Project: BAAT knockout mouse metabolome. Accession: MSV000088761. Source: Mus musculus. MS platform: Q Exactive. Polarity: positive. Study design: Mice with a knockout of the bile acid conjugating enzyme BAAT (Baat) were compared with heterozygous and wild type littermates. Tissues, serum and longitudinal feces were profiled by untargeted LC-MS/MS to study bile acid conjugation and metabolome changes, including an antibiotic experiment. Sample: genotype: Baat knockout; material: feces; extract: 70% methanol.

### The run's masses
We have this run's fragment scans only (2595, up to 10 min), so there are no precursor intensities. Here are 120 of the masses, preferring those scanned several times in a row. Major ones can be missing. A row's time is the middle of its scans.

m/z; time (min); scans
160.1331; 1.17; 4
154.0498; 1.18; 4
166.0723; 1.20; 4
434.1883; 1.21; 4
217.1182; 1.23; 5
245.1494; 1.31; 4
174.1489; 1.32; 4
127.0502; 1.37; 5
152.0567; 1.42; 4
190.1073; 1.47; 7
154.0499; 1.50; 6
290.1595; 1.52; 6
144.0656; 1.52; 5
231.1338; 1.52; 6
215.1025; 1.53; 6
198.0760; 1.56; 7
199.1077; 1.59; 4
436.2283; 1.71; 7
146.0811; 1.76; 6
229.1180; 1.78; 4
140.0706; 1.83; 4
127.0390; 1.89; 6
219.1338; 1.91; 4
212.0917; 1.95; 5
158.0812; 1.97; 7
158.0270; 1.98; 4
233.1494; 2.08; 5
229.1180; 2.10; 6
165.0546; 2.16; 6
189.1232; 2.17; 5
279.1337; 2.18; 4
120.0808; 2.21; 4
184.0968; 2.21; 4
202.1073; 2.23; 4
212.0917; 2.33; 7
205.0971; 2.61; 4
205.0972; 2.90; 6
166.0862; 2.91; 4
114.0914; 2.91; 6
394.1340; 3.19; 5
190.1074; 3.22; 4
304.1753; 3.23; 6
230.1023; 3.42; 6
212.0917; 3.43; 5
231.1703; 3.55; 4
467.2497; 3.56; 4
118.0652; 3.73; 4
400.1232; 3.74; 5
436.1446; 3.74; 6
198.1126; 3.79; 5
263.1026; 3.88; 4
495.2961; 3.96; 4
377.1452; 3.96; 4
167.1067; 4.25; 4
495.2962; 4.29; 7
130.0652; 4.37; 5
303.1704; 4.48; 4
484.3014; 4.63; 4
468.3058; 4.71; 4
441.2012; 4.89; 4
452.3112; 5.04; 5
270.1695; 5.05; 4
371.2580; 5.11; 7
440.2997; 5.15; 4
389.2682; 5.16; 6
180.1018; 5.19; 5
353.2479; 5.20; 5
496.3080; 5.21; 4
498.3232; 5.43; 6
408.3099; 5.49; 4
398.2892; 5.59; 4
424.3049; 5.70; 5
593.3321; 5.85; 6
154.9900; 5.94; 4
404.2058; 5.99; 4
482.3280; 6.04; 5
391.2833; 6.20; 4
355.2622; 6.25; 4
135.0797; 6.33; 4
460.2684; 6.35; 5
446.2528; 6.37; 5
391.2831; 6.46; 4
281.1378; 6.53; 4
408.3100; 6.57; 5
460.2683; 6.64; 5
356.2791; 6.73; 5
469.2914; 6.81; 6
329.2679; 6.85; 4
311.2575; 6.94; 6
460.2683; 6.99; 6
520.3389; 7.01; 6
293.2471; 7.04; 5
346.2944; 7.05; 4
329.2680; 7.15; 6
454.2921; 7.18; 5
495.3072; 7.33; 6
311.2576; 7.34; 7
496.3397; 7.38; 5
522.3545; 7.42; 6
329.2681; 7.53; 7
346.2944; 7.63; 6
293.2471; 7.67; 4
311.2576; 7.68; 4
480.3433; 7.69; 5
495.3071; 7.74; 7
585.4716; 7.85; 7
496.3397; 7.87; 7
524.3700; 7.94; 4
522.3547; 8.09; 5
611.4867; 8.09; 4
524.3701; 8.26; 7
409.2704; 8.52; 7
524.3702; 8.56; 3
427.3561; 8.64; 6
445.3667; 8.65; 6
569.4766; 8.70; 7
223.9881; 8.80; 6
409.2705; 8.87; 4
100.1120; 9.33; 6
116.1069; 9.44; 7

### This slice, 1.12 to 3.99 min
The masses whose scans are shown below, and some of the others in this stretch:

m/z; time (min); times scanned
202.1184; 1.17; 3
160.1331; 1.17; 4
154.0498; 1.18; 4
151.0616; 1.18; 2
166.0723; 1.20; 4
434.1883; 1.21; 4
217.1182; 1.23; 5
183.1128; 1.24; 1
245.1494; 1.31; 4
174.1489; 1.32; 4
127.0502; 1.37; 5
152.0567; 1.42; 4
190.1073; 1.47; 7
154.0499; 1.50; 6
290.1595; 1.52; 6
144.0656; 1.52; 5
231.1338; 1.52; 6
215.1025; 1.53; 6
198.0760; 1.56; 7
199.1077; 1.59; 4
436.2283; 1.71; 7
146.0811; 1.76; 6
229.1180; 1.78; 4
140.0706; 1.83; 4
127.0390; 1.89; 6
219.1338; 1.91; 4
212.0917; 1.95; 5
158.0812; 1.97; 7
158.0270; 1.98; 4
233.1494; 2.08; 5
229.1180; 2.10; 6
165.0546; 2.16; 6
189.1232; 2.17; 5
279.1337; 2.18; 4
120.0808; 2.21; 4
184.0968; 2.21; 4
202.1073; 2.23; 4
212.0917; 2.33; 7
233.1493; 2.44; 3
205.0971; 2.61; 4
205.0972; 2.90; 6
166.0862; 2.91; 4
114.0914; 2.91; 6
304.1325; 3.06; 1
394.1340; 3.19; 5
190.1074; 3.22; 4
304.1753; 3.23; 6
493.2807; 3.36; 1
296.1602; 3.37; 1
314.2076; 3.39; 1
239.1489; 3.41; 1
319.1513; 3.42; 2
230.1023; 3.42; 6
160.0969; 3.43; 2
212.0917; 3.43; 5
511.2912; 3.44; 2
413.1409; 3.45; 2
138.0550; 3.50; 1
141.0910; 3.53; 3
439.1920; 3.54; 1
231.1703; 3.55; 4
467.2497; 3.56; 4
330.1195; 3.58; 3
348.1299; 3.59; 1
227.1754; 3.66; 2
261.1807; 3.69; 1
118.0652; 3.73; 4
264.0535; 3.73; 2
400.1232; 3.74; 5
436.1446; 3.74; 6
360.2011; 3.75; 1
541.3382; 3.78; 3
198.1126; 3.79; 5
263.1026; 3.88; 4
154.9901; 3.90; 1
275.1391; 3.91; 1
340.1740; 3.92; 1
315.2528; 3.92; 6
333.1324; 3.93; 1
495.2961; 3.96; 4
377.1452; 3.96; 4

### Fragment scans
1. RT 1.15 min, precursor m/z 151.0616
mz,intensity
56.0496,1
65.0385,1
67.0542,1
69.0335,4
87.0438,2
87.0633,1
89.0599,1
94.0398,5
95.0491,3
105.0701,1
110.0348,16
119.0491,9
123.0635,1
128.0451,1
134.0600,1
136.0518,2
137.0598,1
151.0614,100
The ion is C6H7N4O+.
Assigned peaks:
56.0496: C3H6N+ (C3HN3O lost)
69.0335: C4H5O+ (C2H2N4 lost)
94.0398: C4H4N3+ (C2H3NO lost)
110.0348: C4H4N3O+ (C2H3N lost)
151.0614: C6H7N4O+ precursor

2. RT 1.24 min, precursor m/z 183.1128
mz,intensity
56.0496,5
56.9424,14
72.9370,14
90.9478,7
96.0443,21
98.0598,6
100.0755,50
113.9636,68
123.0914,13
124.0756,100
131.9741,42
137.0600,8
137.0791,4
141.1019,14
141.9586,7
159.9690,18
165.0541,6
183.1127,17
The ion is C9H15N2O2+.
Possible structures for C9H14N2O2 [M+H]+ (probability):
CC(=O)NCCCN1CC=CC1=O (in silico) 0.09
CC#CC(=O)NCCCNC(C)=O (in silico) 0.04
none of these 0.87
Assigned peaks:
56.0496: C3H6N+ (C6H9NO2 lost)
96.0443: C5H6NO+ (C4H9NO lost)
98.0598: C5H8NO+ (C4H7NO lost)
100.0755: C5H10NO+ (C4H5NO lost)
123.0914: C7H11N2+ (C2H4O2 lost)
124.0756: C7H10NO+ (C2H5NO lost)
137.0600: C8H9O2+ (CH6N2 lost)
141.1019: C7H13N2O+ (C2H2O lost)
183.1127: C9H15N2O2+ precursor

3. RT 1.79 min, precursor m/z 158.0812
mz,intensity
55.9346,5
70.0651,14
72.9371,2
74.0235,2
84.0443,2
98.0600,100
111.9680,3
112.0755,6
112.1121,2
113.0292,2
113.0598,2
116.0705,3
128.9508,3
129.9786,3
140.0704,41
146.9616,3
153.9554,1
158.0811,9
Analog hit: pantothenic acid | CC(C)(CO)C(O)C(=O)NCCC(=O)O | [M+H-2H2O]+ | delta -26.0157 | -C2H2. That gives C7H12NO3+. The scaffold is a hypothesis.
Assigned peaks:
70.0651: C4H8N+ (C3H4O3 lost)
98.0600: C5H8NO+ (C2H4O2 lost)
112.0755: C6H10NO+ (CH2O2 lost)
113.0598: C6H9O2+ (CH3NO lost)
116.0705: C5H10NO2+ (C2H2O lost)
140.0704: C7H10NO2+ (H2O lost)
158.0811: C7H12NO3+ precursor

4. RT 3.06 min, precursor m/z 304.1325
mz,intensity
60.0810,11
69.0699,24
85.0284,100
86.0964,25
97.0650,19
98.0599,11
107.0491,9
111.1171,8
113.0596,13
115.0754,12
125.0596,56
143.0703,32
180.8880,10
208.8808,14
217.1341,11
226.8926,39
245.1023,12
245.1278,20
Small ions: 143.0703 C7H11O3+, 125.0596 C7H9O2+, 115.0754 C6H11O2+, 113.0596 C6H9O2+, 111.1171 C8H15+, 107.0491 C7H7O+, 98.0599 C5H8NO+, 97.0650 C6H9O+, 86.0964 C5H12N+, 85.0284 C4H5O2+, 69.0699 C5H9+, 60.0810 C3H10N+.

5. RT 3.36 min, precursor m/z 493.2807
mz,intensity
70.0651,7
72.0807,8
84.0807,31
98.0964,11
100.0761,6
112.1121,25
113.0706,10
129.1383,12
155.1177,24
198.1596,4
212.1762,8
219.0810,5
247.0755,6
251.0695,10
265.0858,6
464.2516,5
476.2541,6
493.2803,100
Tentatively O=C1CC2NCCCNCCCCN(CCCN1)C(=O)C1c3c(cccc32)OC1c1ccc(O)cc1 or a related isomer (C28H36N4O4, [M+H]+).
Assigned peaks:
70.0651: C4H8N+
72.0807: C4H10N+
84.0807: C5H10N+
98.0964: C6H12N+
100.0761: C5H10NO+
112.1121: C7H14N+
113.0706: C5H9N2O+
129.1383: C7H17N2+
155.1177: C8H15N2O+
198.1596: C10H20N3O+
212.1762: C11H22N3O+
219.0810: C16H11O+
247.0755: C17H11O2+
251.0695: C16H11O3+
265.0858: C17H13O3+
476.2541: C28H34N3O4+ (NH3 lost)
493.2803: C28H37N4O4+ precursor

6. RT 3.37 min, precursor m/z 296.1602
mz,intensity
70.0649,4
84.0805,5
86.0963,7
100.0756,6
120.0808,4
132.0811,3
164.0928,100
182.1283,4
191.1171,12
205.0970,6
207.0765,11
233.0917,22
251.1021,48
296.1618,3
Ion formula probably C14H22N3O4+. A better scan would help confirm this.

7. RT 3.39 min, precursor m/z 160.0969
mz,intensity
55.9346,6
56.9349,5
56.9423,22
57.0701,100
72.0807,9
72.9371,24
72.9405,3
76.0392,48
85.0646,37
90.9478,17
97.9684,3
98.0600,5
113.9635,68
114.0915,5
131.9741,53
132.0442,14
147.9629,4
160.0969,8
C7H14NO3+; most likely C7H13NO3 as [M+H]+. No structure assigned. Some main peaks are unassigned, so the spectrum may be mixed.

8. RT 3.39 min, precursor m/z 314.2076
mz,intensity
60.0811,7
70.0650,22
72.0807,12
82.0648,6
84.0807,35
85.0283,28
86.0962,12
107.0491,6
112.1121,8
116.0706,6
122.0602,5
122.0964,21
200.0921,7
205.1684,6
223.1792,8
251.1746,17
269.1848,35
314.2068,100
C15H28N3O4+; most likely C15H27N3O4 as [M+H]+. No structure assigned. A better scan would help confirm this.
Possible structures for C15H27N3O4 [M+H]+ (probability):
Val-Pro-Val, CC(C)C(N)C(=O)N1CCCC1C(=O)NC(C(=O)O)C(C)C 0.18
Pro-Val-Val, CC(C)C(NC(=O)C(NC(=O)C1CCCN1)C(C)C)C(=O)O 0.07
Val-Val-Pro, CC(C)C(N)C(=O)NC(C(=O)N1CCCC1C(=O)O)C(C)C 0.05
none of these 0.70
Assigned peaks:
60.0811: C3H10N+
70.0650: C4H8N+
72.0807: C4H10N+
82.0648: C5H8N+
84.0807: C5H10N+
85.0283: C4H5O2+
86.0962: C5H12N+
107.0491: C7H7O+
112.1121: C7H14N+
116.0706: C5H10NO2+ (C10H18N2O2 lost)
122.0602: C7H8NO+ (C8H20N2O3 lost)
122.0964: C8H12N+ (C7H16N2O4 lost)
200.0921: C9H14NO4+ (C6H14N2 lost)
251.1746: C14H23N2O2+ (CH5NO2 lost)
269.1848: C14H25N2O3+ (CH3NO lost)
314.2068: C15H28N3O4+ precursor

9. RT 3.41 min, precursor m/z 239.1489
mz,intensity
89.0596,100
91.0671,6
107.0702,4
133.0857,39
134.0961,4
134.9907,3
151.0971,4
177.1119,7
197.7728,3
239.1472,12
[M+H]+ of C10H22O6, probably pentaethylene glycol, OCCOCCOCCOCCOCCO. Likely class: Organooxygen compounds.
Possible structures for C10H22O6 [M+H]+ (probability):
pentaethylene glycol, OCCOCCOCCOCCOCCO 0.89
none of these 0.11
Assigned peaks:
89.0596: C4H9O2+ (piece *CCOCCO)
107.0702: C4H11O3+ (piece *OCCOCCO)
133.0857: C6H13O3+ (piece *CCOCCOCCO)
151.0971: C6H15O4+ (piece *OCCOCCOCCO)
177.1119: C8H17O4+ (piece *CCOCCOCCOCCO)
239.1472: C10H23O6+ precursor

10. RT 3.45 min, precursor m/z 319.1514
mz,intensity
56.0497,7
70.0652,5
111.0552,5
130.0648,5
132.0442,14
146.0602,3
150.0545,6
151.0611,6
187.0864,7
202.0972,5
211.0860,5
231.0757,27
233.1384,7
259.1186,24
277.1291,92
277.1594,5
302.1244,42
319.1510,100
Ion formula probably C14H19N6O3+. A better scan would help confirm this.
Assigned peaks:
56.0497: C3H6N+
70.0652: C4H8N+
111.0552: C5H7N2O+
130.0648: C9H8N+ (C5H11N5O3 lost)
132.0442: C8H6NO+ (C6H13N5O2 lost)
150.0545: C8H8NO2+ (C6H11N5O lost)
151.0611: C6H7N4O+ (C8H12N2O2 lost)
187.0864: C11H11N2O+ (C3H8N4O2 lost)
202.0972: C11H12N3O+ (C3H7N3O2 lost)
231.0757: C12H11N2O3+ (C2H8N4 lost)
233.1384: C12H17N4O+ (C2H2N2O2 lost)
259.1186: C13H15N4O2+ (CH4N2O lost)
277.1291: C13H17N4O3+ (CH2N2 lost)
302.1244: C14H16N5O3+ (NH3 lost)
319.1510: C14H19N6O3+ precursor

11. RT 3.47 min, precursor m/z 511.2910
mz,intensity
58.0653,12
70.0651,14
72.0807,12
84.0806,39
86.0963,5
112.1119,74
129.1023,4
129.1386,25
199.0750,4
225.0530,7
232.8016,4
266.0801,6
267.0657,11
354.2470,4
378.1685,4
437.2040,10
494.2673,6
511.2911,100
Ion formula probably C28H39N4O5+. Another ion of the same compound would help confirm this.
Assigned peaks:
58.0653: C3H8N+
70.0651: C4H8N+
72.0807: C4H10N+
84.0806: C5H10N+
86.0963: C5H12N+
112.1119: C7H14N+
129.1023: C6H13N2O+
129.1386: C7H17N2+
199.0750: C13H11O2+
266.0801: C16H12NO3+
378.1685: C23H24NO4+ (C5H15N3O lost)
511.2911: C28H39N4O5+ precursor

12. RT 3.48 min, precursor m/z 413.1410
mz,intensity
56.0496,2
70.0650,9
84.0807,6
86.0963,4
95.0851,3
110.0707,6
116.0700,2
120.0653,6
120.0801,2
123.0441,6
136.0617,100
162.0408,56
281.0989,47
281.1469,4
[M+H]+ of C15H20N6O8, probably N6-Threonylcarbamoyladenosine, CC(O)C(NC(=O)Nc1ncnc2c1ncn2C1OC(CO)C(O)C1O)C(=O)O. Likely class: Purine nucleosides.
Possible structures for C15H20N6O8 [M+H]+ (probability):
N6-Threonylcarbamoyladenosine, CC(O)C(NC(=O)Nc1ncnc2c1ncn2C1OC(CO)C(O)C1O)C(=O)O 0.75
none of these 0.25
Assigned peaks:
70.0650: C4H8N+
84.0807: C5H10N+
110.0707: C5H8N3+
120.0653: C4H10NO3+ (piece *NC(C(=O)O)C(C)O)
123.0441: C7H7O2+
136.0617: C5H6N5+ protonated adenine
162.0408: C6H4N5O+
281.0989: C10H13N6O4+ (piece *n1cnc2c(NC(=O)NC(C(=O)O)C(C)O)ncnc21)

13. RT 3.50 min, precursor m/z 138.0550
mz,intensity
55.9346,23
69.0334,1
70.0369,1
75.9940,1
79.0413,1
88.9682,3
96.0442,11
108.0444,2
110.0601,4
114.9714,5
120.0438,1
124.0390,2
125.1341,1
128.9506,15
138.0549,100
The ion is C7H8NO2+.

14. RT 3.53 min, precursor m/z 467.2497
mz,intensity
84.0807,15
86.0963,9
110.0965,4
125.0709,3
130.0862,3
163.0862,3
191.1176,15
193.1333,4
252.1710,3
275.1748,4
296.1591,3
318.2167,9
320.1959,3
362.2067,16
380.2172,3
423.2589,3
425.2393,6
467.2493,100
Ion formula probably C22H35N4O7+. Likely class: Carboxylic acids and derivatives.
Possible structures for C22H34N4O7 [M+H]+ (probability):
CC(=O)NC(CCCCN=c1ccn(CCCCC(NC(C)=O)C(=O)O)c(C)c1O)C(=O)O 0.11
none of these 0.89
Assigned peaks:
84.0807: C5H10N+
86.0963: C5H12N+
110.0965: C7H12N+
125.0709: C6H9N2O+
130.0862: C6H12NO2+
163.0862: C9H11N2O+
191.1176: C11H15N2O+
193.1333: C11H17N2O+
252.1710: C13H22N3O2+
275.1748: C16H23N2O2+ (C6H12N2O5 lost)
296.1591: C14H22N3O4+ (C8H13NO3 lost)
318.2167: C18H28N3O2+ (C4H7NO5 lost)
320.1959: C17H26N3O3+ (C5H9NO4 lost)
362.2067: C19H28N3O4+ (C3H7NO3 lost)
380.2172: C19H30N3O5+ (C3H5NO2 lost)
423.2589: C21H35N4O5+ (CO2 lost)
425.2393: C20H33N4O6+ (C2H2O lost)
467.2493: C22H35N4O7+ precursor

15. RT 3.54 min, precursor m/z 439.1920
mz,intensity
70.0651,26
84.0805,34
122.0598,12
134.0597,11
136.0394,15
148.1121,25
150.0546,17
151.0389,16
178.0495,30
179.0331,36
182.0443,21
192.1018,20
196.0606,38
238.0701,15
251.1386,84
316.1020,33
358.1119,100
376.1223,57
C17H31N2O11+; most likely C17H27NO11 as [M+NH4]+. No structure assigned.
Assigned peaks:
70.0651: C4H8N+
84.0805: C5H10N+
122.0598: C7H8NO+
134.0597: C8H8NO+
136.0394: C7H6NO2+
148.1121: C10H14N+
150.0546: C8H8NO2+
151.0389: C8H7O3+
178.0495: C9H8NO3+
179.0331: C9H7O4+
182.0443: C8H8NO4+
192.1018: C11H14NO2+
196.0606: C9H10NO4+
238.0701: C11H12NO5+
358.1119: C15H20NO9+
376.1223: C15H22NO10+

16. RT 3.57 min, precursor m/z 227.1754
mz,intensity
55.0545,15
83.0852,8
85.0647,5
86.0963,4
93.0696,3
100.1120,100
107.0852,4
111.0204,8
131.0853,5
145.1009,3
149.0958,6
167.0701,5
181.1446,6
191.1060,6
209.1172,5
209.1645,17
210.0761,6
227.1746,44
C12H23N2O2+; most likely C12H22N2O2 as [M+H]+. No structure assigned.
Possible structures for C12H22N2O2 [M+H]+ (probability):
1,8-diazacyclotetradecane-2,7-dione, O=C1CCCCC(=O)NCCCCCCN1 0.43
none of these 0.57
Assigned peaks:
55.0545: C4H7+ (C8H16N2O2 lost)
83.0852: C6H11+ (C6H12N2O2 lost)
85.0647: C5H9O+ (C7H14N2O lost)
86.0963: C5H12N+ (C7H11NO2 lost)
100.1120: C6H14N+ (C6H9NO2 lost)
107.0852: C8H11+ (C4H12N2O2 lost)
131.0853: C10H11+
149.0958: C10H13O+
209.1645: C12H21N2O+ (H2O lost)
227.1746: C12H23N2O2+ precursor

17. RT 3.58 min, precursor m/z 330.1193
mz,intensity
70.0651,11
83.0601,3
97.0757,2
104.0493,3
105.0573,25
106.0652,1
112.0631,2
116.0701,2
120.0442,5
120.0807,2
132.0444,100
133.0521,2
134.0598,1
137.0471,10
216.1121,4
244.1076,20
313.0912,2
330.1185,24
C15H16N5O4+; most likely C15H15N5O4 as [M+H]+. No structure assigned.
Assigned peaks:
70.0651: C4H8N+
105.0573: C7H7N+•
120.0442: C7H6NO+
132.0444: C8H6NO+ (C7H10N4O3 lost)
137.0471: C7H7NO2+•
216.1121: C12H14N3O+ (C3H2N2O3 lost)
244.1076: C13H14N3O2+ (C2H2N2O2 lost)
330.1185: C15H16N5O4+ precursor

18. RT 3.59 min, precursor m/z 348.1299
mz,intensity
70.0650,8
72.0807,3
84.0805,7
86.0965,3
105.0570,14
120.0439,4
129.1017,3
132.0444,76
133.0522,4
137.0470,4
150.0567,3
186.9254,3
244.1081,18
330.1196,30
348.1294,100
Ion formula probably C15H18N5O5+. Another ion of the same compound would help confirm this.
Assigned peaks:
70.0650: C4H8N+
84.0805: C5H10N+
105.0570: C7H7N+•
120.0439: C7H6NO+
129.1017: C6H13N2O+
132.0444: C8H6NO+
244.1081: C13H14N3O2+ (C2H4N2O3 lost)
330.1196: C15H16N5O4+ (H2O lost)
348.1294: C15H18N5O5+ precursor

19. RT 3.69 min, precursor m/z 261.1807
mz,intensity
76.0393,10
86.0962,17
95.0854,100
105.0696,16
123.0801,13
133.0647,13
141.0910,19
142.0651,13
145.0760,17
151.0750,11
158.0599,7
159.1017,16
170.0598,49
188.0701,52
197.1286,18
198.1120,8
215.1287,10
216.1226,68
Ion formula probably C12H25N2O4+. Another ion of the same compound would help confirm this.
Assigned peaks:
76.0393: C2H6NO2+ (C10H19NO2 lost)
86.0962: C5H12N+ (C7H13NO4 lost)
95.0854: C7H11+ (C5H14N2O4 lost)
105.0696: C8H9+
123.0801: C8H11O+
133.0647: C9H9O+
141.0910: C8H13O2+ (C4H12N2O2 lost)
142.0651: C10H8N+
145.0760: C9H9N2+
151.0750: C9H11O2+
159.1017: C8H15O3+ (C4H10N2O lost)
197.1286: C10H17N2O2+
198.1120: C10H16NO3+
216.1226: C10H18NO4+ (C2H7N lost)

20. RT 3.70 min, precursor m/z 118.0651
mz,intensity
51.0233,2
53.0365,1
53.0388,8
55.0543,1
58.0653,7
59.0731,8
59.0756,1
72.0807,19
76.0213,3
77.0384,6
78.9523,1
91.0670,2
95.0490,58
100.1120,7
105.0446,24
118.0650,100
Ion formula probably C8H8N+.

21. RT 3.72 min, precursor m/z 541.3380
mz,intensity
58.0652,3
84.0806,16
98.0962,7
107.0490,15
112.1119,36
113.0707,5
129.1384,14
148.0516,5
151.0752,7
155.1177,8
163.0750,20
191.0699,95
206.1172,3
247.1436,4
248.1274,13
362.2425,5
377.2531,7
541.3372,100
C30H45N4O5+; most likely C30H44N4O5 as [M+H]+. No structure assigned.
Assigned peaks:
84.0806: C5H10N+
98.0962: C6H12N+
107.0490: C7H7O+
112.1119: C7H14N+
113.0707: C5H9N2O+
129.1384: C7H17N2+
151.0752: C9H11O2+
155.1177: C8H15N2O+
163.0750: C10H11O2+
191.0699: C11H11O3+
247.1436: C14H19N2O2+
248.1274: C14H18NO3+
362.2425: C20H32N3O3+ (C10H13NO2 lost)
377.2531: C20H33N4O3+ (C10H12O2 lost)
541.3372: C30H45N4O5+ precursor

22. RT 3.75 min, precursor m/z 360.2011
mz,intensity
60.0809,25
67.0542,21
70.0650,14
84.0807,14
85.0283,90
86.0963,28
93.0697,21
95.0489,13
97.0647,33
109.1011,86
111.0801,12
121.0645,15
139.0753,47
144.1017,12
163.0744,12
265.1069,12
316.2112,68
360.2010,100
Tentatively the lipid CAR 10:2;O3 (C17H29NO7, [M+H]+).
Assigned peaks:
60.0809: C3H10N+
67.0542: C5H7+
70.0650: C4H8N+
84.0807: C5H10N+
85.0283: C4H5O2+
86.0963: C5H12N+
93.0697: C7H9+
95.0489: C6H7O+
97.0647: C6H9O+
109.1011: C8H13+
111.0801: C7H11O+
121.0645: C8H9O+
139.0753: C8H11O2+
144.1017: C7H14NO2+
163.0744: C10H11O2+
265.1069: C14H17O5+
316.2112: C16H30NO5+ (CO2 lost)
360.2010: C17H30NO7+ precursor

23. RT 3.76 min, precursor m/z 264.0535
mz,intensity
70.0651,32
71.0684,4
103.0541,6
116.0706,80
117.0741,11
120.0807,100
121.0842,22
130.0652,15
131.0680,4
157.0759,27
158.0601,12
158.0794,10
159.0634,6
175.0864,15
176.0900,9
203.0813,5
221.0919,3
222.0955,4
Small ions: 157.0759 C10H9N2+, 130.0652 C9H8N+, 120.0807 C8H10N+, 116.0706 C5H10NO2+, 103.0541 C8H7+, 70.0651 C4H8N+. Candidate ion formulas, none certain: C12H11ClN3O2+, score 0.24; C9H14NO6S+, score 0.12.

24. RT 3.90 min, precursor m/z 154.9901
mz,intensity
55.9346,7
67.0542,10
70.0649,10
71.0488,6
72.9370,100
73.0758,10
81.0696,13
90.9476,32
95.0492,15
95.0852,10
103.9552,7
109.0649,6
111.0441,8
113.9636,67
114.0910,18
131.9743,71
Probably not a sample metabolite as such: iron adduct ion, FeC4H7N2O+.

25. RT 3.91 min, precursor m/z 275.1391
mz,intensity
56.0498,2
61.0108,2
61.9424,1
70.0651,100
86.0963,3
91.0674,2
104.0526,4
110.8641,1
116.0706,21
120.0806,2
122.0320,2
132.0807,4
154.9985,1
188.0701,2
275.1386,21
Ion formula probably C15H19N2O3+.
Possible structures for C15H18N2O3 [M+H]+ (probability):
O=C(O)C1Cc2ccccc2CN1C(=O)C1CCCN1 0.09
O=C(NC1(C(=O)O)Cc2ccccc2C1)C1CCCN1 (in silico) 0.04
none of these 0.87
Assigned peaks:
70.0651: C4H8N+
116.0706: C5H10NO2+ (C10H9NO lost)
132.0807: C9H10N+ (C6H9NO3 lost)
275.1386: C15H19N2O3+ precursor

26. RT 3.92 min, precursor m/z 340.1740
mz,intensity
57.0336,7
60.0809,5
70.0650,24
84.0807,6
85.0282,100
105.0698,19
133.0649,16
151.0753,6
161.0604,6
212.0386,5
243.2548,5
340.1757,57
Ion formula probably C17H26NO6+.
Assigned peaks:
57.0336: C3H5O+
60.0809: C3H10N+
70.0650: C4H8N+
84.0807: C5H10N+
85.0282: C4H5O2+
105.0698: C8H9+
133.0649: C9H9O+
151.0753: C9H11O2+ (C8H15NO4 lost)
161.0604: C10H9O2+ (C7H17NO4 lost)
340.1757: C17H26NO6+ precursor

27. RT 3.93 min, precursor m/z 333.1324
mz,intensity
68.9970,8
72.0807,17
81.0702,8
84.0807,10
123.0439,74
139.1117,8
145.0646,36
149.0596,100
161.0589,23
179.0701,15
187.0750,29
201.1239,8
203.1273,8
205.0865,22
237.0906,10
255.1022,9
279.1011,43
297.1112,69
Neutral losses: 2 H2O to 297.1112, 3 H2O to 279.1011, C6H10O4 to 187.0750. Small ions: 139.1117 C9H15O+, 123.0439 C7H7O2+, 84.0807 C5H10N+, 81.0702 C6H9+, 72.0807 C4H10N+.

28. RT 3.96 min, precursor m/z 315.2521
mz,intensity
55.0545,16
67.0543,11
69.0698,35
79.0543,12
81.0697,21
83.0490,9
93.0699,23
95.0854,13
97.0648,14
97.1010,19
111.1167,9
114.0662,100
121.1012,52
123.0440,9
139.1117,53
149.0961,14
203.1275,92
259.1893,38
[M+H]+ of C18H34O4, probably Dibutyl sebacate, CCCCOC(=O)CCCCCCCCC(=O)OCCCC. Likely class: Fatty Acyls.
Possible structures for C18H34O4 [M+H]+ (probability):
Dibutyl sebacate, CCCCOC(=O)CCCCCCCCC(=O)OCCCC 0.88
none of these 0.12
Assigned peaks:
55.0545: C4H7+
67.0543: C5H7+
69.0698: C5H9+
79.0543: C6H7+
81.0697: C6H9+
83.0490: C5H7O+
93.0699: C7H9+
95.0854: C7H11+
97.0648: C6H9O+
97.1010: C7H13+
111.1167: C8H15+
121.1012: C9H13+
123.0440: C7H7O2+
139.1117: C9H15O+ (C9H20O3 lost)
149.0961: C10H13O+
203.1275: C10H19O4+ (C8H16 lost)
259.1893: C14H27O4+ (piece *OC(=O)CCCCCCCCC(=O)OCCCC)

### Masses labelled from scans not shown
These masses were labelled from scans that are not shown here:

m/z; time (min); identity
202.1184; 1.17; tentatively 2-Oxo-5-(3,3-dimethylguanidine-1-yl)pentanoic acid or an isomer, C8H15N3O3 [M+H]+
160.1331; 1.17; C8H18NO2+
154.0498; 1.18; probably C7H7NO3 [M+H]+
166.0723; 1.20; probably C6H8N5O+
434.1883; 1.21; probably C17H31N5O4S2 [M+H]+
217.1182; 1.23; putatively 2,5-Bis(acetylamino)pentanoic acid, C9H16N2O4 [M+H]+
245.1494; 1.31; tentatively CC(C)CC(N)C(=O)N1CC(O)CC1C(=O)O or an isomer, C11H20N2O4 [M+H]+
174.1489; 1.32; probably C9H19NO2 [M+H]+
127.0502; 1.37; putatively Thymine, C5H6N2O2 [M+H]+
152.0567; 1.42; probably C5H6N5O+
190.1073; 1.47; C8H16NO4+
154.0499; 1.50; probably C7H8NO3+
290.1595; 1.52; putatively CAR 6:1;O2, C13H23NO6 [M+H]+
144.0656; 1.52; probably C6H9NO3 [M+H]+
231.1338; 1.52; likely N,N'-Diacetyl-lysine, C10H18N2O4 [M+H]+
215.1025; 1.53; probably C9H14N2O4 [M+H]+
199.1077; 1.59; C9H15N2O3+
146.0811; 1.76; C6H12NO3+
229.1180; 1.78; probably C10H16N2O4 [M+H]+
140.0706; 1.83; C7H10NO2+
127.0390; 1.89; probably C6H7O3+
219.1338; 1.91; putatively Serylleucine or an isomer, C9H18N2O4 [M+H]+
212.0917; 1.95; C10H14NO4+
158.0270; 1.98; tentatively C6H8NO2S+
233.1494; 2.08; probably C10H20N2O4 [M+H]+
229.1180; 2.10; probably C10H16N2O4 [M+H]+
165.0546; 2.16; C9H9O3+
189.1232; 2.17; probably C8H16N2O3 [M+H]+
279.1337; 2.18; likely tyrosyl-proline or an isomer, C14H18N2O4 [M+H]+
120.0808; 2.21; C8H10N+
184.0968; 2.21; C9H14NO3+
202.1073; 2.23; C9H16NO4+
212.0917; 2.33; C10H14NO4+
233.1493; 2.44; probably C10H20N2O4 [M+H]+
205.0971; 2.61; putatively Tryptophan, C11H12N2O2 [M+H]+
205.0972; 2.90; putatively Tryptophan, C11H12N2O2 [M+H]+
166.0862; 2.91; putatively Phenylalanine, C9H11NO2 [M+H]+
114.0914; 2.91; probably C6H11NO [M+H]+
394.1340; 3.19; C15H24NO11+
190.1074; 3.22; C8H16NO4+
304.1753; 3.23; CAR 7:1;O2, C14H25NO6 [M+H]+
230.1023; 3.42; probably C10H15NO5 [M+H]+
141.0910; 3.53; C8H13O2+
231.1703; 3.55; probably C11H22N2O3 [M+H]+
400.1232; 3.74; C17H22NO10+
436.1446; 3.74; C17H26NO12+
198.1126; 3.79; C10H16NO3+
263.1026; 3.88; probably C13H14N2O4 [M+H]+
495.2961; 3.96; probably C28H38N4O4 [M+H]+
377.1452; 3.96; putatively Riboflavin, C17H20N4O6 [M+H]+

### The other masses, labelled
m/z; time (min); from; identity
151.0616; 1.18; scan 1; C6H7N4O+
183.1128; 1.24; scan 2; C9H15N2O2+
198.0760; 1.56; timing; probably [M+H-NH3]+ of the molecule that gives 215.1025 (C9H14N2O4)
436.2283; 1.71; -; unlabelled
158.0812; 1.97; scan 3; C7H12NO3+
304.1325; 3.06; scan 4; unlabelled
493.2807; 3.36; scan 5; tentatively O=C1CC2NCCCNCCCCN(CCCN1)C(=O)C1c3c(cccc32)OC1c1ccc(O)cc1 or an isomer, C28H36N4O4 [M+H]+
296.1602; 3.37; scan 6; tentatively C14H22N3O4+
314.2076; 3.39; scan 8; probably C15H27N3O4 [M+H]+
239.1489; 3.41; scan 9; likely pentaethylene glycol, C10H22O6 [M+H]+, usually a lab contaminant
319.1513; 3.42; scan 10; tentatively C14H19N6O3+
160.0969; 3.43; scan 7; probably C7H13NO3 [M+H]+ (the spectrum may be mixed)
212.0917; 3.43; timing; probably [M+H-H2O]+ of the molecule that gives 230.1023 (C10H15NO5)
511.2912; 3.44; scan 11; tentatively C28H39N4O5+
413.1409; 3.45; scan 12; likely N6-Threonylcarbamoyladenosine, C15H20N6O8 [M+H]+
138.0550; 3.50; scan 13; probably C7H8NO2+
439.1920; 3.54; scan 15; probably C17H27NO11 [M+NH4]+
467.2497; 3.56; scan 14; tentatively C22H35N4O7+
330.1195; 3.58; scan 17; probably C15H15N5O4 [M+H]+
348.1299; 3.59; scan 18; tentatively C15H18N5O5+
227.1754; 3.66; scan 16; probably C12H22N2O2 [M+H]+
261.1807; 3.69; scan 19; tentatively C12H25N2O4+
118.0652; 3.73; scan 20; tentatively C8H8N+
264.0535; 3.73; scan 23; unlabelled
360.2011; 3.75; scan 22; tentatively CAR 10:2;O3, C17H29NO7 [M+H]+
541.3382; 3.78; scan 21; probably C30H44N4O5 [M+H]+
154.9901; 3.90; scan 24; probably an iron adduct ion
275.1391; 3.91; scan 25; tentatively C15H19N2O3+
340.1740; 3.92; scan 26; tentatively C17H26NO6+
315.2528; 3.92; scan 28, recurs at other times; likely Dibutyl sebacate, C18H34O4 [M+H]+, usually a lab contaminant (perhaps background, or a peak's tail)
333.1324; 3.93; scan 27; unlabelled

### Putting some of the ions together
- At 1.53 min, 2 masses probably come from one molecule, C9H14N2O4: 215.1025 [M+H]+ and 198.0760 [M+H-NH3]+.
- At 3.42 min, 2 masses probably come from one molecule, C10H15NO5: 230.1023 [M+H]+ and 212.0917 [M+H-H2O]+.